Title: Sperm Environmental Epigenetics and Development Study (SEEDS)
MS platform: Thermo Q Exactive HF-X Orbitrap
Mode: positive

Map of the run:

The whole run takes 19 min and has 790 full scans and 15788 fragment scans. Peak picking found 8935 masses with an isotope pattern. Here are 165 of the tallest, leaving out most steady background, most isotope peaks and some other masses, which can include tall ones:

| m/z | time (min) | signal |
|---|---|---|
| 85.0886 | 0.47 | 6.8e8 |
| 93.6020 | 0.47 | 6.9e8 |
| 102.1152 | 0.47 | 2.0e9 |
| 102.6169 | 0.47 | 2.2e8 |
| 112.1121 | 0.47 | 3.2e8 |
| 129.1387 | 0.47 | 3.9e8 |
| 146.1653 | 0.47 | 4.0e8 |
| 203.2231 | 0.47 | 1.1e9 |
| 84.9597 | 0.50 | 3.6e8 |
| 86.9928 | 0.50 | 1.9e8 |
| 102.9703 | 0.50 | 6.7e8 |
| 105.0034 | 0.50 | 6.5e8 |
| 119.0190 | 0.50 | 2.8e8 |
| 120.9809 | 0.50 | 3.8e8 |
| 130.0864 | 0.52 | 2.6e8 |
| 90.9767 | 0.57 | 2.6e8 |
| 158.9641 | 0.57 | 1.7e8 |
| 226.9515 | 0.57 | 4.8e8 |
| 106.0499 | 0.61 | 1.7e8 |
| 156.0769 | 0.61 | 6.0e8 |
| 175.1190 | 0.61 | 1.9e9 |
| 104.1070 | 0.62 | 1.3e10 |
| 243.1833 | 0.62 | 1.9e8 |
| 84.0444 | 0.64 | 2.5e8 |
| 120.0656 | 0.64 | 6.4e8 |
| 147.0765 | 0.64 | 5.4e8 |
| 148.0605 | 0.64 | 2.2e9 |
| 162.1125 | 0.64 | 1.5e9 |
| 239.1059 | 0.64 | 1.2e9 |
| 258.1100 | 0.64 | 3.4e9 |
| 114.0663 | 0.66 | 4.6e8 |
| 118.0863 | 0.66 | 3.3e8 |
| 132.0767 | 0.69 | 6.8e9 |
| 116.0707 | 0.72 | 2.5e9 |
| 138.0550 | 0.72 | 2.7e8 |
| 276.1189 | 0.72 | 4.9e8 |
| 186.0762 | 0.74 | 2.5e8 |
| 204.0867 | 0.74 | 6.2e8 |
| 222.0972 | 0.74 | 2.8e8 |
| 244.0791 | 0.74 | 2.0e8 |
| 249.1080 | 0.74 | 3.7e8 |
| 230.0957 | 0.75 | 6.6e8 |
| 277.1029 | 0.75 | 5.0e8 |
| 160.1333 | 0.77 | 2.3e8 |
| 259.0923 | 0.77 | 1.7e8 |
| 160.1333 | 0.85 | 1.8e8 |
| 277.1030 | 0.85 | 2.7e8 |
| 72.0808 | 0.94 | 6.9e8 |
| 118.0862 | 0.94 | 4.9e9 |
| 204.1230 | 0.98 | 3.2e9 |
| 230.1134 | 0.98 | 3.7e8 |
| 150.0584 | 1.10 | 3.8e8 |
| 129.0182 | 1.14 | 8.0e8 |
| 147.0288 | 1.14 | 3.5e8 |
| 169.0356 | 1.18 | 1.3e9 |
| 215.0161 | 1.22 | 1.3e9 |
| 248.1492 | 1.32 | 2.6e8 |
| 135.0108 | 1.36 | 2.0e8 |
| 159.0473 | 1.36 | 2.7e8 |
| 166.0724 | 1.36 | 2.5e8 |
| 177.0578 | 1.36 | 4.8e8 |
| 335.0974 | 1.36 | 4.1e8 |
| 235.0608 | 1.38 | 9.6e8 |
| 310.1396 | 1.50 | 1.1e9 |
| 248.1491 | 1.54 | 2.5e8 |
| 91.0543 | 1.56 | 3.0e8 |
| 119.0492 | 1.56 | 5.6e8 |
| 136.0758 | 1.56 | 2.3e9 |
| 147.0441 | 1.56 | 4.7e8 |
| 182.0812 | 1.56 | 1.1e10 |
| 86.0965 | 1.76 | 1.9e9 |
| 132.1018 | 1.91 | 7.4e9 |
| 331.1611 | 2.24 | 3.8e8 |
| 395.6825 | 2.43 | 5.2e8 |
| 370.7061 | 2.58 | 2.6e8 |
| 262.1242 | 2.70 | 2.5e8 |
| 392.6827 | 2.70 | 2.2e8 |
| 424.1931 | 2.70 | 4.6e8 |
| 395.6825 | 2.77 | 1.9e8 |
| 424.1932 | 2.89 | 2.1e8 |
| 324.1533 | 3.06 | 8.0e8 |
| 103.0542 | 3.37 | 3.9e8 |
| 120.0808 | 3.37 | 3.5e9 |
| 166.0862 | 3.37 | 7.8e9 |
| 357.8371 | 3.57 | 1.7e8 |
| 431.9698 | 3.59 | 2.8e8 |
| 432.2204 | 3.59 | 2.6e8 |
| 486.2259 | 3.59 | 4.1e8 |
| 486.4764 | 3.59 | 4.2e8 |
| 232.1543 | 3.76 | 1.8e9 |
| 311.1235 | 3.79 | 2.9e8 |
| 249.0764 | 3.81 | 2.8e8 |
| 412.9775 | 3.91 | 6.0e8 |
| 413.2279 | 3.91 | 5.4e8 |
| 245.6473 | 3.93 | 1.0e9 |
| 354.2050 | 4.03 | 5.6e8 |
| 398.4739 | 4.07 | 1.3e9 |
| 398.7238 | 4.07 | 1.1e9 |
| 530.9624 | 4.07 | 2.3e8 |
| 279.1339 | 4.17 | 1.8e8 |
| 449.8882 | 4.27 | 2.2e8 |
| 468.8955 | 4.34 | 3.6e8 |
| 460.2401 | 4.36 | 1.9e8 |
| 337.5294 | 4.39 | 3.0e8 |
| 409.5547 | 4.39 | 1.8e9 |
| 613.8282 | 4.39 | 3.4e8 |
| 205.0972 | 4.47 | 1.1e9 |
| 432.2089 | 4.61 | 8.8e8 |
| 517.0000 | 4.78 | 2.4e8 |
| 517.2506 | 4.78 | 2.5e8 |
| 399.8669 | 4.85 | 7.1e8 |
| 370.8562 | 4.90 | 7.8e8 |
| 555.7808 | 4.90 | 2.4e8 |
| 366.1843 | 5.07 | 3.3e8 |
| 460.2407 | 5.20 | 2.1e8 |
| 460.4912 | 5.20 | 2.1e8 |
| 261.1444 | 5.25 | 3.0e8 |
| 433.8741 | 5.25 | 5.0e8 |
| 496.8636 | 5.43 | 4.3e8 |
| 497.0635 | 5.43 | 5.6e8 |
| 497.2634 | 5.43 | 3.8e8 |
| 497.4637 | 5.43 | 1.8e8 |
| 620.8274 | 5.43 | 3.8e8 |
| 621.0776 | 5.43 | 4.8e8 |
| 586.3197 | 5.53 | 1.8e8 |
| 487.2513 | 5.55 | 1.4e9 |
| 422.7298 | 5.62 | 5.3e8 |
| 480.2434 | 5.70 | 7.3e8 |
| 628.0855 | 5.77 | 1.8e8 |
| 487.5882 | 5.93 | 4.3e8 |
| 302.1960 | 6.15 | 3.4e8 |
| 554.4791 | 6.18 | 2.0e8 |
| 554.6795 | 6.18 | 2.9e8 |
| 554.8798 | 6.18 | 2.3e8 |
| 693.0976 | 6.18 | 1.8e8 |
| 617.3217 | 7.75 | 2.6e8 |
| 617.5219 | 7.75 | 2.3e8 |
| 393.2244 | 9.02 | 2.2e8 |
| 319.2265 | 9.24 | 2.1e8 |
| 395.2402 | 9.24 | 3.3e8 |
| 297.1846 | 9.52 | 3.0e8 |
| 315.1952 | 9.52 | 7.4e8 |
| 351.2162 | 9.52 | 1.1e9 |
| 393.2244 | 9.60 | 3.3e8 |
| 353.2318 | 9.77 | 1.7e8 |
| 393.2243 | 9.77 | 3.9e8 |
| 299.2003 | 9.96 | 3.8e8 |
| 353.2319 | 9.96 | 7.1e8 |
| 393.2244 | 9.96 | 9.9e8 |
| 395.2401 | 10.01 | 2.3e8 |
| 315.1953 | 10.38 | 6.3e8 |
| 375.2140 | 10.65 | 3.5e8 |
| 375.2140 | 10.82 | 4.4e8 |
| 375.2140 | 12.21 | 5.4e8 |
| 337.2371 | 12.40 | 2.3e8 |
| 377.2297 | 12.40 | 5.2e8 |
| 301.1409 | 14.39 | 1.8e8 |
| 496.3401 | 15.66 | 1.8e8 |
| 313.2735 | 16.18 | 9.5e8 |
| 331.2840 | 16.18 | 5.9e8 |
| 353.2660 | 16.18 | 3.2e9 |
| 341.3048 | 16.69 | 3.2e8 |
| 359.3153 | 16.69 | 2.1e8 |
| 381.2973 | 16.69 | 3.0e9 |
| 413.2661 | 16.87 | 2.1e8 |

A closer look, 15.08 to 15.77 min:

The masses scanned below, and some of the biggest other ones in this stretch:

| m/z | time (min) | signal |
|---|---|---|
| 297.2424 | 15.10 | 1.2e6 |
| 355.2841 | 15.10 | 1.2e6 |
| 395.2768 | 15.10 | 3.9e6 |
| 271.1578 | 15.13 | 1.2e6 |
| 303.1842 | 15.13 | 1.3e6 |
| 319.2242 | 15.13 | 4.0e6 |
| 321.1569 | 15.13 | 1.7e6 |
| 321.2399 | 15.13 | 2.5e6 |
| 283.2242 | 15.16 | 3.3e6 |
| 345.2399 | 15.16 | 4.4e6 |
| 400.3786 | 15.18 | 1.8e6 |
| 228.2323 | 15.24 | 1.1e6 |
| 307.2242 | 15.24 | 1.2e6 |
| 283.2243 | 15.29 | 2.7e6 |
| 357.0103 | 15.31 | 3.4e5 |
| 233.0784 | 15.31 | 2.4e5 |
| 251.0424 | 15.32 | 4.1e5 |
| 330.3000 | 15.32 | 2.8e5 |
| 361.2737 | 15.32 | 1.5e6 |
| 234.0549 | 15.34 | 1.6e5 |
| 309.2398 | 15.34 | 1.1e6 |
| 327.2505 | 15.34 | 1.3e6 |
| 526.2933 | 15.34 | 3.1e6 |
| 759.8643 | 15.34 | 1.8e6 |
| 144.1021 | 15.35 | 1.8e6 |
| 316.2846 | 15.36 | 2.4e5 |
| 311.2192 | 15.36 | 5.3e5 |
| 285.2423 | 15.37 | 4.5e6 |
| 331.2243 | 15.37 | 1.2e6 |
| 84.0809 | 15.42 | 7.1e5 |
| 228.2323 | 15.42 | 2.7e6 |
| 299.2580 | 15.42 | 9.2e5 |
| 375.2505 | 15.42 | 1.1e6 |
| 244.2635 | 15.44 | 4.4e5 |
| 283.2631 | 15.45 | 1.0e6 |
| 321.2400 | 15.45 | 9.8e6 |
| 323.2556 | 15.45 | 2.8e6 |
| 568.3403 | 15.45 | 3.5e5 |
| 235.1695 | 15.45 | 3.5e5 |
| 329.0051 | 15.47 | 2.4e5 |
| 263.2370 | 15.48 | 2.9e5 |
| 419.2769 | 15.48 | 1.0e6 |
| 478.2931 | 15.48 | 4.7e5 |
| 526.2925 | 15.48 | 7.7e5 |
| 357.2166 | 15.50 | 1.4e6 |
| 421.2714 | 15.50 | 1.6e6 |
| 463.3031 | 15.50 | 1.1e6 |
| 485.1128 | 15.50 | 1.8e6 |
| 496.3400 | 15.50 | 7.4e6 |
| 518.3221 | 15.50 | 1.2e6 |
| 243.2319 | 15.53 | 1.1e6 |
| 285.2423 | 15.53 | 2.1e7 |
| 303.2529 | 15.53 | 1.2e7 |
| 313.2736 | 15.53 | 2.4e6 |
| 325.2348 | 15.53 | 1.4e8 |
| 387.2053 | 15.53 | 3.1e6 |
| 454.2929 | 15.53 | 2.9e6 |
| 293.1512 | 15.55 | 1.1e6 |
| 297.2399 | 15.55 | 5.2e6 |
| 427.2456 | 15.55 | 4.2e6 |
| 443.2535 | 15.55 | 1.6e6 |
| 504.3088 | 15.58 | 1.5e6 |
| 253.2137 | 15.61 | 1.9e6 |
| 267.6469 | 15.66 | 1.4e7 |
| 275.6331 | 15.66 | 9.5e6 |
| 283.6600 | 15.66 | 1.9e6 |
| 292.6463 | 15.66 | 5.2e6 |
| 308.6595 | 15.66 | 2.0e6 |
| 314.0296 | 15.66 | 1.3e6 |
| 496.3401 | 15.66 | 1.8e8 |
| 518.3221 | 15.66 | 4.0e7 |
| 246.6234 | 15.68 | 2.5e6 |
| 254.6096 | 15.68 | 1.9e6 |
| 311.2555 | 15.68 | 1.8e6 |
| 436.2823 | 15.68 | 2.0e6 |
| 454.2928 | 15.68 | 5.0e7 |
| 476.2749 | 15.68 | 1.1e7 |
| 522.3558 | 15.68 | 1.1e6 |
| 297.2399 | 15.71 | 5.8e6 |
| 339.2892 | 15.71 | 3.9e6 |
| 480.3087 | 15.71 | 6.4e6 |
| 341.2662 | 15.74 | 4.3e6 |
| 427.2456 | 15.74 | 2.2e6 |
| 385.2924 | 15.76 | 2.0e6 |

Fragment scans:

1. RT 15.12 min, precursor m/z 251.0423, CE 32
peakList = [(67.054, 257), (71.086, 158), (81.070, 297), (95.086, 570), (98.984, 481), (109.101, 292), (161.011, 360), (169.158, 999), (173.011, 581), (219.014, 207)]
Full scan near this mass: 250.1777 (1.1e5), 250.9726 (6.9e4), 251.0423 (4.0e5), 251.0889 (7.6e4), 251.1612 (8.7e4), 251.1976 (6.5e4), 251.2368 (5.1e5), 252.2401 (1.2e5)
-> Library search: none. No formula scored well. By mass alone: 71.086 C5H11+, 67.054 C5H7+. The spectrum may be mixed.

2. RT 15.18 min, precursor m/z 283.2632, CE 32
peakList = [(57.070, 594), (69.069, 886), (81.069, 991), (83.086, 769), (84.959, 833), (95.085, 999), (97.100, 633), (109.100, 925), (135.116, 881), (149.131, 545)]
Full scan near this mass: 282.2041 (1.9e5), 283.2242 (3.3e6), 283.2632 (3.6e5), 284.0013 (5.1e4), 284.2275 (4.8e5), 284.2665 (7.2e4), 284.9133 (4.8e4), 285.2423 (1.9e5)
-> Likely formula C18H34O2 ([M+H]+, ion C18H35O2+). Confidence 0.78. The spectrum may be mixed.
Fragment ions: 109.100: C8H13+ (loss of C10H22O2) | 95.085: C7H11+ (loss of C11H24O2) | 83.086: C6H11+ | 81.069: C6H9+ | 69.069: C5H9+ | 57.070: C4H9+

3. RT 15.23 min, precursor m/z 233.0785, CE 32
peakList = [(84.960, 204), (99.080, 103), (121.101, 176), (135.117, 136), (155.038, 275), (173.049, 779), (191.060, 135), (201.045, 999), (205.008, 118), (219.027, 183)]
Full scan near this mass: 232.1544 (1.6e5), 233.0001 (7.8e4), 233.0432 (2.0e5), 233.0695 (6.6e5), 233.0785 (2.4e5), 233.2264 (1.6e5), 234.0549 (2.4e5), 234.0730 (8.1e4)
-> Best ion formula, uncertain: C11H14NaO4+. The call may need more than this one scan. Some main peaks are unassigned, so the spectrum may be mixed. The spectrum may be mixed.

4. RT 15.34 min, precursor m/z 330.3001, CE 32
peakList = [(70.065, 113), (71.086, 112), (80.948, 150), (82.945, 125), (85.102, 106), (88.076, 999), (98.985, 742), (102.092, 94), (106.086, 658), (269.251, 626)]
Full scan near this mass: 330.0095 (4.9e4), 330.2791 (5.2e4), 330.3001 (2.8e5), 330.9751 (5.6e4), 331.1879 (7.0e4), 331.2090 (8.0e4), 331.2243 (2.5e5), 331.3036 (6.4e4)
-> The ion is C19H40NO3+. Confidence 1.00. Likely class: Fatty Acyls.
Fragment ions: 106.086: C4H12NO2+ | 102.092: C5H12NO+ | 88.076: C4H10NO+ | 85.102: C6H13+ | 71.086: C5H11+ | 70.065: C4H8N+

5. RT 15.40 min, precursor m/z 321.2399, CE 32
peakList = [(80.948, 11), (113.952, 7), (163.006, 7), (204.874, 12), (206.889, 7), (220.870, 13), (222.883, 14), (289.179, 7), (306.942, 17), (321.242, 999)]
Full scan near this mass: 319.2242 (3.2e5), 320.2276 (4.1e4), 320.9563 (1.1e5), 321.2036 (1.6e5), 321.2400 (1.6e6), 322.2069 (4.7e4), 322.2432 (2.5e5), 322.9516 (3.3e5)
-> Best ion formula, uncertain: C18H34NaO3+. Another ion of the same compound would help confirm this.

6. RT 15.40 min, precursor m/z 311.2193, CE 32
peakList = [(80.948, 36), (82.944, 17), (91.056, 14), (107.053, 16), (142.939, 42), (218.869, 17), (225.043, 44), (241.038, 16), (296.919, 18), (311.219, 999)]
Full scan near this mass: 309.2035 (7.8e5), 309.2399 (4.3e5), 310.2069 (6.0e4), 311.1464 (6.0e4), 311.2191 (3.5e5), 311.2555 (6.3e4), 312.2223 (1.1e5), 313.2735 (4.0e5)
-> Likely siloxane background ion. Confidence 0.95.

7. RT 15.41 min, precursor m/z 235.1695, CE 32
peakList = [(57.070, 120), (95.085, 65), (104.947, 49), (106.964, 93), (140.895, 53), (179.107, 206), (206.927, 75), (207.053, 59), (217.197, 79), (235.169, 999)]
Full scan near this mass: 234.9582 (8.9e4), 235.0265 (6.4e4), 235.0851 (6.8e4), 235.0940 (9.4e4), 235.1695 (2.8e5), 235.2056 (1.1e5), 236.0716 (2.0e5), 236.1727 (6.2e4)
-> The ion is C15H23O2+. The spectrum may be mixed.

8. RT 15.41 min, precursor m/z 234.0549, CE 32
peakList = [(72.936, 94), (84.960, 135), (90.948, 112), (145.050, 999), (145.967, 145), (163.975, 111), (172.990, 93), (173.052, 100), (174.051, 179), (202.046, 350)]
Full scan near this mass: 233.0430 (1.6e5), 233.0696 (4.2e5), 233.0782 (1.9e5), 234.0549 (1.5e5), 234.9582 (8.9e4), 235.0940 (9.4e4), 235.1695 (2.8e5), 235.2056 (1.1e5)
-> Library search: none. No formula scored well. By mass alone: 145.050 C6H9O4+.

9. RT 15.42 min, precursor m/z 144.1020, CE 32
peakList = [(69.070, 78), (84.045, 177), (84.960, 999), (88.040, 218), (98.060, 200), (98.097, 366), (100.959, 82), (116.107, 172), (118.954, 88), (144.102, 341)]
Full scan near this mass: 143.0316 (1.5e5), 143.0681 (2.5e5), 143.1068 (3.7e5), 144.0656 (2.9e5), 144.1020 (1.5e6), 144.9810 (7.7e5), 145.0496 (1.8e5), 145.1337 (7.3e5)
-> The ion is C7H14NO2+. Confidence 0.92.
Fragment ions: 144.102: precursor | 116.107: C6H14NO+ (loss of CO) | 98.097: C6H12N+ (loss of CH2O2) | 98.060: C5H8NO+ (loss of C2H6O) | 88.040: C3H6NO2+ (loss of C4H8) | 84.045: C4H6NO+ (loss of C3H8O) | 69.070: C5H9+ (loss of C2H5NO2)

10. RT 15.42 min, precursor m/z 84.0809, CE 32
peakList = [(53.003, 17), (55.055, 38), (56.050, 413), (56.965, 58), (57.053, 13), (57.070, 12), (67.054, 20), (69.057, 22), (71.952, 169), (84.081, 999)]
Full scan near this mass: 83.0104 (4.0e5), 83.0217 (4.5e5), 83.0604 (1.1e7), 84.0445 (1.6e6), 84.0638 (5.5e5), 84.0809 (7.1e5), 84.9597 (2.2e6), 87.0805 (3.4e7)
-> The ion is C5H10N+. Confidence 1.00.
Structure candidates, most likely first: Prolinol, OCC1CCCN1 as [M+H-H2O]+ 19% | piperidin-3-ol, OC1CCCNC1 as [M+H-H2O]+ 10% | Tetrahydropyridine, C1=CNCCC1 as [M+H]+ 5% | none of these 66%
Fragment ions: 84.081: precursor | 67.054: C5H7+ (loss of NH3) | 56.050: C3H6N+ (loss of C2H4) | 55.055: C4H7+ (loss of CH3N)

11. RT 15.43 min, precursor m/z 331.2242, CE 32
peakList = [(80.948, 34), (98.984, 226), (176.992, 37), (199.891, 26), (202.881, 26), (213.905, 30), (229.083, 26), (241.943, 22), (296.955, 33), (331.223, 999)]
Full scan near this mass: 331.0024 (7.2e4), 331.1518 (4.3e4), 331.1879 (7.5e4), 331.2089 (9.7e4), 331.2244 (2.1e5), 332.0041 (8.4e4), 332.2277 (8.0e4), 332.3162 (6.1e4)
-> Best ion formula, uncertain: C19H32NaO3+. Another ion of the same compound would help confirm this. Confidence 0.86. The spectrum may be mixed.

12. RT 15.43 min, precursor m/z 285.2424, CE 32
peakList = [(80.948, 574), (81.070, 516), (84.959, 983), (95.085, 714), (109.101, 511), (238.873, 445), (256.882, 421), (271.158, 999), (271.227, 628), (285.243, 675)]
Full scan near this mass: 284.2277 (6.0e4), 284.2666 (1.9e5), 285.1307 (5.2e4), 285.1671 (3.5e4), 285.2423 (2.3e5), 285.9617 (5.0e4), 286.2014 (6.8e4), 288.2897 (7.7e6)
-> Best ion formula, uncertain: C17H33O3+.

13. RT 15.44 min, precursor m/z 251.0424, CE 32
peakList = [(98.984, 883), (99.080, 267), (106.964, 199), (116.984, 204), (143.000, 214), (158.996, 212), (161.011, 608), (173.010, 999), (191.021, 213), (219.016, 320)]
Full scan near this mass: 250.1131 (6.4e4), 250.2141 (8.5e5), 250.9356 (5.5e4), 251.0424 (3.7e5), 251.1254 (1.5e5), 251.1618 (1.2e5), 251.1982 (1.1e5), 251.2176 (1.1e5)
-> Likely metal adduct ion. Confidence 0.53. The spectrum may be mixed.

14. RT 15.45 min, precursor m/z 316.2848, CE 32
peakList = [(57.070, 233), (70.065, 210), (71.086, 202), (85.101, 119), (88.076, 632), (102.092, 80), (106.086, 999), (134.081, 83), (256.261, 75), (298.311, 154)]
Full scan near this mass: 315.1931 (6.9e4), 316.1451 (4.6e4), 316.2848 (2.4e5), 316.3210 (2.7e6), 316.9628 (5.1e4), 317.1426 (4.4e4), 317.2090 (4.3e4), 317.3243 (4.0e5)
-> Likely formula C18H37NO3 ([M+H]+, ion C18H38NO3+). Confidence 0.70. The spectrum may be mixed.
Structure candidates for C18H37NO3 [M+H]+, most likely first: N,N-bis(2-hydroxyethyl)tetradecanamide, CCCCCCCCCCCCCC(=O)N(CCO)CCO 25% | none of these 75%
Fragment ions: 134.081: C5H12NO3+ (loss of C13H26) | 106.086: C4H12NO2+ | 102.092: C5H12NO+ | 88.076: C4H10NO+ | 85.101: C6H13+ | 71.086: C5H11+ | 70.065: C4H8N+ | 57.070: C4H9+

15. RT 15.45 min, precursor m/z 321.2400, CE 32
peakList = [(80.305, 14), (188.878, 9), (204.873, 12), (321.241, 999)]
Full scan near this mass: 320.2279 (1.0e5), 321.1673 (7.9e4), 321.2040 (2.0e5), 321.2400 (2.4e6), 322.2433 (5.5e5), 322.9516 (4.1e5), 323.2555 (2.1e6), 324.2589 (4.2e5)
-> Best ion formula, uncertain: C18H34NaO3+. A better scan would help confirm this.

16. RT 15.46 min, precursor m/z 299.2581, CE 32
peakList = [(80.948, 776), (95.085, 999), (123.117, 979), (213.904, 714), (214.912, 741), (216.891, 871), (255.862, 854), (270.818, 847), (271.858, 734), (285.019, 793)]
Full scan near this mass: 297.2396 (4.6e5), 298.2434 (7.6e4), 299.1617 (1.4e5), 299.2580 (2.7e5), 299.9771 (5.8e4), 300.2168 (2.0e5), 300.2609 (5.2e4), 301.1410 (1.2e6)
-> The ion is C18H35O3+.

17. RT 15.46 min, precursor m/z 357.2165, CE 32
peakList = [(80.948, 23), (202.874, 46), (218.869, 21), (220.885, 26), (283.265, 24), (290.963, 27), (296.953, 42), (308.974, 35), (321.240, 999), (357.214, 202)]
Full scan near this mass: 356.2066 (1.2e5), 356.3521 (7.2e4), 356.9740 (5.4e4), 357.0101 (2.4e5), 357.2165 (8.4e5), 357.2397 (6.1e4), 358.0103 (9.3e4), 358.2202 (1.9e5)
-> Best ion formula, uncertain: C18H35ClNaO3+. Confidence 0.82.
Structure candidates for C18H35ClO3 [M+Na]+, most likely first: CCCCCCC(O)C(Cl)CCCCCCCCCC(=O)O 6% | CCCCCCC(Cl)C(O)CCCCCCCCCC(=O)O 3% | 9-Chloro-10-hydroxyoctadecanoic acid, CCCCCCCCC(O)C(Cl)CCCCCCCC(=O)O 3% | none of these 88%
Fragment ions: 357.214: precursor | 321.240: C18H34NaO3+ (loss of HCl)

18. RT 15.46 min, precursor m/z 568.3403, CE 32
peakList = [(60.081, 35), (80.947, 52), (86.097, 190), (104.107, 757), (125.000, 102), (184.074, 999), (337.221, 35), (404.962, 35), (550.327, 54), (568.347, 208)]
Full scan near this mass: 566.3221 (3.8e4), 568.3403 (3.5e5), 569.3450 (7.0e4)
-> Lipid: LPC 22:6 (C30H50NO7P, [M+H]+).
Fragment ions: 184.074: C5H15NO4P+ | 125.000: C2H6O4P+ | 104.107: C5H14NO+ | 86.097: C5H12N+

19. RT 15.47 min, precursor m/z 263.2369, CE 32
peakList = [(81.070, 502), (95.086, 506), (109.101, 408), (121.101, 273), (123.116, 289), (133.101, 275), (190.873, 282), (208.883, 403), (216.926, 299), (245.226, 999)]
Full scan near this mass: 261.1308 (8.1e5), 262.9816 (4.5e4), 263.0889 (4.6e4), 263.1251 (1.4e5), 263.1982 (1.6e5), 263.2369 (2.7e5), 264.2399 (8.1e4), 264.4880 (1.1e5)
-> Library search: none. Formula candidates: C18H31O+ 0.95. Assuming C18H31O+: fragments: 245.226 C18H29+, 133.101 C10H13+, 123.116 C9H15+, 121.101 C9H13+, 109.101 C8H13+, 95.086 C7H11+, 81.070 C6H9+. Losses from the precursor: H2O to 245.226. The spectrum may be mixed.

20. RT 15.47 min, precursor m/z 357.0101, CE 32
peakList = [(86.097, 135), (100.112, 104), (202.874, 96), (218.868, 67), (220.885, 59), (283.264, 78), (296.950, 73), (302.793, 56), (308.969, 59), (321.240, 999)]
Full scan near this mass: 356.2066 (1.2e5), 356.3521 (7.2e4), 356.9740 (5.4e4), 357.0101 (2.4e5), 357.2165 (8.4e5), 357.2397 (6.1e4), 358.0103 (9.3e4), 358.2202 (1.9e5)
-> Likely inorganic or metal-containing ion. A better scan would help confirm this. Confidence 0.78. The spectrum may be mixed.

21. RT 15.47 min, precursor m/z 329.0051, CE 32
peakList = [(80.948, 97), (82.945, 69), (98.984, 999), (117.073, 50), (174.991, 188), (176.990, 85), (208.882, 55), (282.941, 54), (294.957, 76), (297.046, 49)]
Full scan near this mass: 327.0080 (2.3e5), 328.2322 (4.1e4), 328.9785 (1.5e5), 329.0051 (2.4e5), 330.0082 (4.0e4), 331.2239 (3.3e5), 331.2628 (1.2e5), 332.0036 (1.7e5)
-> Likely inorganic or metal-containing ion. Confidence 0.80.

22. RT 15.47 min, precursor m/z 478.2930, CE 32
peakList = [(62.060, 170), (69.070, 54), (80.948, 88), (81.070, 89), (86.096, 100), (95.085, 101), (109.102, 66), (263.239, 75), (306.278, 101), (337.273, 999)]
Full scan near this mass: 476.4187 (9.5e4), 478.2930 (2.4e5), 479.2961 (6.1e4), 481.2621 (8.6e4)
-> [M+H]+ of LPE 18:2, C23H44NO7P (rule-based lipid annotation).
Fragment ions: 337.273: C21H37O3+ (loss of C2H8NO4P) | 306.278: C20H36NO+ (loss of C3H9O6P) | 109.102: C8H13+ | 95.085: C7H11+ | 81.070: C6H9+ | 69.070: C5H9+ | 62.060: C2H8NO+

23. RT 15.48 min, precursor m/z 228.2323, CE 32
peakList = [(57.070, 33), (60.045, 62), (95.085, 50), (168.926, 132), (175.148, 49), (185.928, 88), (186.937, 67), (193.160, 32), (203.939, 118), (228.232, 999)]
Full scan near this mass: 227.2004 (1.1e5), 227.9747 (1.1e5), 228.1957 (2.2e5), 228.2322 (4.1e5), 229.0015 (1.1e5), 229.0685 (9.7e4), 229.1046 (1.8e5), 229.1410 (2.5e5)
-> The ion is C14H30NO+. A better scan would help confirm this. The spectrum may be mixed.

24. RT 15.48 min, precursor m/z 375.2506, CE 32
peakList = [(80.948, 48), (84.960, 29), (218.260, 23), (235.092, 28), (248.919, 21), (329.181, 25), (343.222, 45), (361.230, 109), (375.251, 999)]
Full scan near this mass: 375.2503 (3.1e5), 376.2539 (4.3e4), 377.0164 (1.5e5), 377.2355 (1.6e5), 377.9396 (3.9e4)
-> The ion is C21H36NaO4+. Another ion of the same compound would help confirm this.

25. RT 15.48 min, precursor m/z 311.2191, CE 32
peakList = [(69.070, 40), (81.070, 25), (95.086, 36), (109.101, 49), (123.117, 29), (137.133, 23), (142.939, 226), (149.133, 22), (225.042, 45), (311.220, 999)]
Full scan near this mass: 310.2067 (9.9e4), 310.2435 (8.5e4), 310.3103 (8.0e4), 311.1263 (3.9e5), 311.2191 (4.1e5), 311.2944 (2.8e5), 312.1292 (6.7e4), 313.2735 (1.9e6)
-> Likely siloxane background ion. A better scan would help confirm this. Confidence 0.93. The spectrum may be mixed.

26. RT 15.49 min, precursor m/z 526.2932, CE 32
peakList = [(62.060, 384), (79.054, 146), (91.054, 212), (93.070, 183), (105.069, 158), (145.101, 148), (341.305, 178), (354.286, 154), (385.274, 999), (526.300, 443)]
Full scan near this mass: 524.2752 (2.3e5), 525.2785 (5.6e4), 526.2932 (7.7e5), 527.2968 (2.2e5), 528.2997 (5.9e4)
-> [M+H]+ of LPE 22:6, C27H44NO7P (rule-based lipid annotation).
Fragment ions: 385.274: C25H37O3+ (loss of C2H8NO4P) | 341.305: C21H41O3+ (loss of C6H4NO4P) | 145.101: C11H13+ | 105.069: C8H9+ | 93.070: C7H9+ | 91.054: C7H7+ | 79.054: C6H7+ | 62.060: C2H8NO+

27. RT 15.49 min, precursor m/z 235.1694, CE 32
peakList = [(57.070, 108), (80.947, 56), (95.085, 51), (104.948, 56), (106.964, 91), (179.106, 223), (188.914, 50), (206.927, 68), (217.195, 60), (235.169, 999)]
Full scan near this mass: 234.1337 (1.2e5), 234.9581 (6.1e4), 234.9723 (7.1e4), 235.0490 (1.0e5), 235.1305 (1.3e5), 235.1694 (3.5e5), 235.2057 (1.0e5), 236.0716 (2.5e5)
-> Best ion formula, uncertain: C15H23O2+. The spectrum may be mixed.

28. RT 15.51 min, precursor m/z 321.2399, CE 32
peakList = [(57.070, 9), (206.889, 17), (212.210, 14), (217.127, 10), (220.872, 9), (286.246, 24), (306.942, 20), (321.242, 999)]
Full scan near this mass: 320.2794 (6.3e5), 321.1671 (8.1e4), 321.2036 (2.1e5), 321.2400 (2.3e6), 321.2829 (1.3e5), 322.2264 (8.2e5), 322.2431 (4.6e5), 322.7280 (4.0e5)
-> Best ion formula, uncertain: C18H34NaO3+. A better scan would help confirm this.

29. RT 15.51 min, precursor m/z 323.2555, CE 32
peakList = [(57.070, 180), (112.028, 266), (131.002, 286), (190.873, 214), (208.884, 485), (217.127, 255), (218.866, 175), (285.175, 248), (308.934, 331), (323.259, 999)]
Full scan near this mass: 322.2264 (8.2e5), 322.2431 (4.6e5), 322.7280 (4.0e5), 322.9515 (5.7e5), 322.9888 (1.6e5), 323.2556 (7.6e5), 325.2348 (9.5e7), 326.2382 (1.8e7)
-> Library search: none. No formula scored well. By mass alone: 57.070 C4H9+. The spectrum may be mixed.

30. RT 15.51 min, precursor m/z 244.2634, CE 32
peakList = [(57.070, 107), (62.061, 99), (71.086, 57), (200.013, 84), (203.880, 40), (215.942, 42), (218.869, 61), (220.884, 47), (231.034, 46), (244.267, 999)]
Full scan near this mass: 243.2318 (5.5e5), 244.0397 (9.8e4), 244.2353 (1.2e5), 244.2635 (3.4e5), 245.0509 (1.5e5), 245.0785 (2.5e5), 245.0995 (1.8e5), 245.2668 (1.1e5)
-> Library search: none. No formula scored well. By mass alone: 71.086 C5H11+, 62.061 C2H8NO+, 57.070 C4H9+. The spectrum may be mixed.

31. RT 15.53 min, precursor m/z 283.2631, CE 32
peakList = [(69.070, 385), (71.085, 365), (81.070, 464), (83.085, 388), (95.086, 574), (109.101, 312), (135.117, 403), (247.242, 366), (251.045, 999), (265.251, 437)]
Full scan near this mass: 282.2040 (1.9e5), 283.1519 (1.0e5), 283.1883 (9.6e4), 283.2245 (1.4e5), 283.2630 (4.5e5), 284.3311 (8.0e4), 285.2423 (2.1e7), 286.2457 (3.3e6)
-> The ion is C18H35O2+. Confidence 1.00. Likely class: Fatty Acyls. The spectrum may be mixed.
Fragment ions: 247.242: C18H31+ (loss of 2 H2O) | 135.117: C10H15+ | 109.101: C8H13+ (loss of C10H22O2) | 95.086: C7H11+ (loss of C11H24O2) | 83.085: C6H11+ | 81.070: C6H9+ | 71.085: C5H11+ | 69.070: C5H9+

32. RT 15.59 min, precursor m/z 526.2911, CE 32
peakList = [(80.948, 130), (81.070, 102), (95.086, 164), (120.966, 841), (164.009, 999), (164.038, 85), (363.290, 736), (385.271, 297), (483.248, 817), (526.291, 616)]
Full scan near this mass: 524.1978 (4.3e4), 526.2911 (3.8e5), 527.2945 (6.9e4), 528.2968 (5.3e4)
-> Likely formula C25H46NO7P ([M+Na]+, ion C25H46NNaO7P+). Confidence 0.97. Likely class: Glycerophospholipids.
Fragment ions: 526.291: precursor | 483.248: C23H41NaO7P+ (loss of C2H5N) | 385.271: C23H38NaO3+ (loss of C2H8NO4P) | 363.290: C23H39O3+ (loss of C2H7NNaO4P) | 164.009: C2H8NNaO4P+ | 95.086: C7H11+ | 81.070: C6H9+

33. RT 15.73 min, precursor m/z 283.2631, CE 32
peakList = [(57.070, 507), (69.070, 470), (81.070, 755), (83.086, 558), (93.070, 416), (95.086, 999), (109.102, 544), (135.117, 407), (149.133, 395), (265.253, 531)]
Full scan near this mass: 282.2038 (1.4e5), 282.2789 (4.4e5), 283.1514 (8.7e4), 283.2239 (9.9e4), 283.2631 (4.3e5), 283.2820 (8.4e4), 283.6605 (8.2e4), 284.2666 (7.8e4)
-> Likely formula C18H34O2 ([M+H]+, ion C18H35O2+). Confidence 0.79. The spectrum may be mixed.
Fragment ions: 265.253: C18H33O+ (loss of H2O) | 149.133: C11H17+ | 135.117: C10H15+ | 109.102: C8H13+ (loss of C10H22O2) | 95.086: C7H11+ (loss of C11H24O2) | 93.070: C7H9+ | 83.086: C6H11+ | 81.070: C6H9+ | 69.070: C5H9+ | 57.070: C4H9+

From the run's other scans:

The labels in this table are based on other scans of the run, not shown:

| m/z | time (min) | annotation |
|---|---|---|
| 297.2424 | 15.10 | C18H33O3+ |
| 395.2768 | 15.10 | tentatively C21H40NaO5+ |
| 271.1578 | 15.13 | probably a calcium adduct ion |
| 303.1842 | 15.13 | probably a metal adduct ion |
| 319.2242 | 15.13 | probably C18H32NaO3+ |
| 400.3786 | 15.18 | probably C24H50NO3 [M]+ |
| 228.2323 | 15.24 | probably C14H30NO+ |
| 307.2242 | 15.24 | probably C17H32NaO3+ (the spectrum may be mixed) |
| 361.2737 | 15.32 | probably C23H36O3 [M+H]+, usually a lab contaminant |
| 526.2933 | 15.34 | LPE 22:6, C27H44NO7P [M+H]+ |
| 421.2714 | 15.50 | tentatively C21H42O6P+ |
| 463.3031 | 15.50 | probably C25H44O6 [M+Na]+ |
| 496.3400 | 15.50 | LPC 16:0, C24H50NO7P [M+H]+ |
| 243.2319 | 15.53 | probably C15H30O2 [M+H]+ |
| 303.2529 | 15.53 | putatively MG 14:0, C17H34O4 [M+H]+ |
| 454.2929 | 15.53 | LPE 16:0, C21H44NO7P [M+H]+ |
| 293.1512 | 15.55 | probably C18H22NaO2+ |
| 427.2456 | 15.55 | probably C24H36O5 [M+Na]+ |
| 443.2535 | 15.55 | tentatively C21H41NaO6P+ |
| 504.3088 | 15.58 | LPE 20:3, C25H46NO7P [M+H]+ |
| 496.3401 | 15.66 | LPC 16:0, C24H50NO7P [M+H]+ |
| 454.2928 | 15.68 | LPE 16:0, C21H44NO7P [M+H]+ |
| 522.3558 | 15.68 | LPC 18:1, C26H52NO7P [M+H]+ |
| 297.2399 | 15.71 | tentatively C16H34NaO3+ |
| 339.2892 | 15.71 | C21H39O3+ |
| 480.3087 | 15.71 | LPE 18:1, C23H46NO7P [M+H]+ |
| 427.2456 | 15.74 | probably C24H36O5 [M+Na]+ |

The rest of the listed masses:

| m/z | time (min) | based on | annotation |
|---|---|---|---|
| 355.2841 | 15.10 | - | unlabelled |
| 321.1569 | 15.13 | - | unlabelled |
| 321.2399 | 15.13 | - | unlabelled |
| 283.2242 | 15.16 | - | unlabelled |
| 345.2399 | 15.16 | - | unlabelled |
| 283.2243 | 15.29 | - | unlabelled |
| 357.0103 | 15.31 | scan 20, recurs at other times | probably an inorganic or metal-containing ion (perhaps background, or a peak's tail) |
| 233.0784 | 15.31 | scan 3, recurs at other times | tentatively C11H14NaO4+ (the spectrum may be mixed) (perhaps background, or a peak's tail) |
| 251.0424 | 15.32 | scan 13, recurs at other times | probably a metal adduct ion (perhaps background, or a peak's tail) |
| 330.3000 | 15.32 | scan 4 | C19H40NO3+ |
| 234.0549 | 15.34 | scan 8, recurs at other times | unlabelled (perhaps background, or a peak's tail) |
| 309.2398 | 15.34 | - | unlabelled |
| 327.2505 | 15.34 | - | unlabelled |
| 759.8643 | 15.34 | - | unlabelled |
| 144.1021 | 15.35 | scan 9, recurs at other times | C7H14NO2+ (perhaps background, or a peak's tail) |
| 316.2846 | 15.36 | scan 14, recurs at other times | probably C18H37NO3 [M+H]+ (the spectrum may be mixed) (perhaps background, or a peak's tail) |
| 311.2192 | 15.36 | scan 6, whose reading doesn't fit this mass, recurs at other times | unlabelled (perhaps background, or a peak's tail) |
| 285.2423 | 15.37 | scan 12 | tentatively C17H33O3+ |
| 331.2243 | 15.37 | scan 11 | tentatively C19H32NaO3+ (the spectrum may be mixed) |
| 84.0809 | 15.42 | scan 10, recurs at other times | C5H10N+ (perhaps background, or a peak's tail) |
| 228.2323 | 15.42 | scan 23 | probably C14H30NO+ (the spectrum may be mixed) |
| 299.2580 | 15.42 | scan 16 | probably C18H35O3+ |
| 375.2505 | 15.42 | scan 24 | probably C21H36NaO4+ |
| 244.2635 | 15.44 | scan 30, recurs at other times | unlabelled (perhaps background, or a peak's tail) |
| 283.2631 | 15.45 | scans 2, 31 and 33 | probably C18H34O2 [M+H]+ (the spectrum may be mixed) |
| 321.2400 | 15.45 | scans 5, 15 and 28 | tentatively C18H34NaO3+ |
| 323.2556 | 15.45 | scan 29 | unlabelled |
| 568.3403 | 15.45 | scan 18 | LPC 22:6, C30H50NO7P [M+H]+ |
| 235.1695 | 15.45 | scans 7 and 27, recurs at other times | probably C15H23O2+ (the spectrum may be mixed) (perhaps background, or a peak's tail) |
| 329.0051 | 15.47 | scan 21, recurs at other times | probably an inorganic or metal-containing ion (perhaps background, or a peak's tail) |
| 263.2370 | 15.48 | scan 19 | unlabelled |
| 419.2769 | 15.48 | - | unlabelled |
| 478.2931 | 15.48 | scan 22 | LPE 18:2, C23H44NO7P [M+H]+ |
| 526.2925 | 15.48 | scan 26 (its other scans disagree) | LPE 22:6, C27H44NO7P [M+H]+ |
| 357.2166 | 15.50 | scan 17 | tentatively C18H35ClNaO3+ |
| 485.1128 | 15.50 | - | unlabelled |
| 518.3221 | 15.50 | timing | probably [M+Na]+ of the molecule that gives 496.3400 (LPC 16:0) |
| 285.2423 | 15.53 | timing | probably [M+H-H2O]+ of the molecule that gives 303.2529 (putatively MG 14:0) |
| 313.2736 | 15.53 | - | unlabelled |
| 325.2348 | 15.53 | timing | probably [M+Na]+ of the molecule that gives 303.2529 (putatively MG 14:0) |
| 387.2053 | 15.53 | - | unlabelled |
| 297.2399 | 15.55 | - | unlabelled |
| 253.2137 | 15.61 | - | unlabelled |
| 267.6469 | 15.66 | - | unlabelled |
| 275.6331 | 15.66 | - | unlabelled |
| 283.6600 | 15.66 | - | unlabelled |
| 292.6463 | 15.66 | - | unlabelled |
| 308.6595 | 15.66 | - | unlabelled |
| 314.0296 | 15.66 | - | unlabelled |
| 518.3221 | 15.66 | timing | probably [M+Na]+ of the molecule that gives 496.3401 (LPC 16:0) |
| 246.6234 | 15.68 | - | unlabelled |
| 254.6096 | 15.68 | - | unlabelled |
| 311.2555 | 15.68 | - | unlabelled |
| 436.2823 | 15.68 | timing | probably [M+H-H2O]+ of the molecule that gives 454.2928 (LPE 16:0) |
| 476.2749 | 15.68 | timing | probably [M+Na]+ of the molecule that gives 454.2928 (LPE 16:0) |
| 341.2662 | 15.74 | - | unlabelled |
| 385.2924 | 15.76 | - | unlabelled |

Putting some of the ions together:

- At 15.50 min, 2 masses probably come from one molecule, LPC 16:0 (C24H50NO7P): 496.3400 [M+H]+ and 518.3221 [M+Na]+.
- At 15.53 min, 3 masses probably come from one molecule, putatively MG 14:0 (C17H34O4): 303.2529 [M+H]+, 325.2348 [M+Na]+ and 285.2423 [M+H-H2O]+.
- At 15.66 min, 2 masses probably come from one molecule, LPC 16:0 (C24H50NO7P): 496.3401 [M+H]+ and 518.3221 [M+Na]+.
- At 15.68 min, 3 masses probably come from one molecule, LPE 16:0 (C21H44NO7P): 454.2928 [M+H]+, 476.2749 [M+Na]+ and 436.2823 [M+H-H2O]+.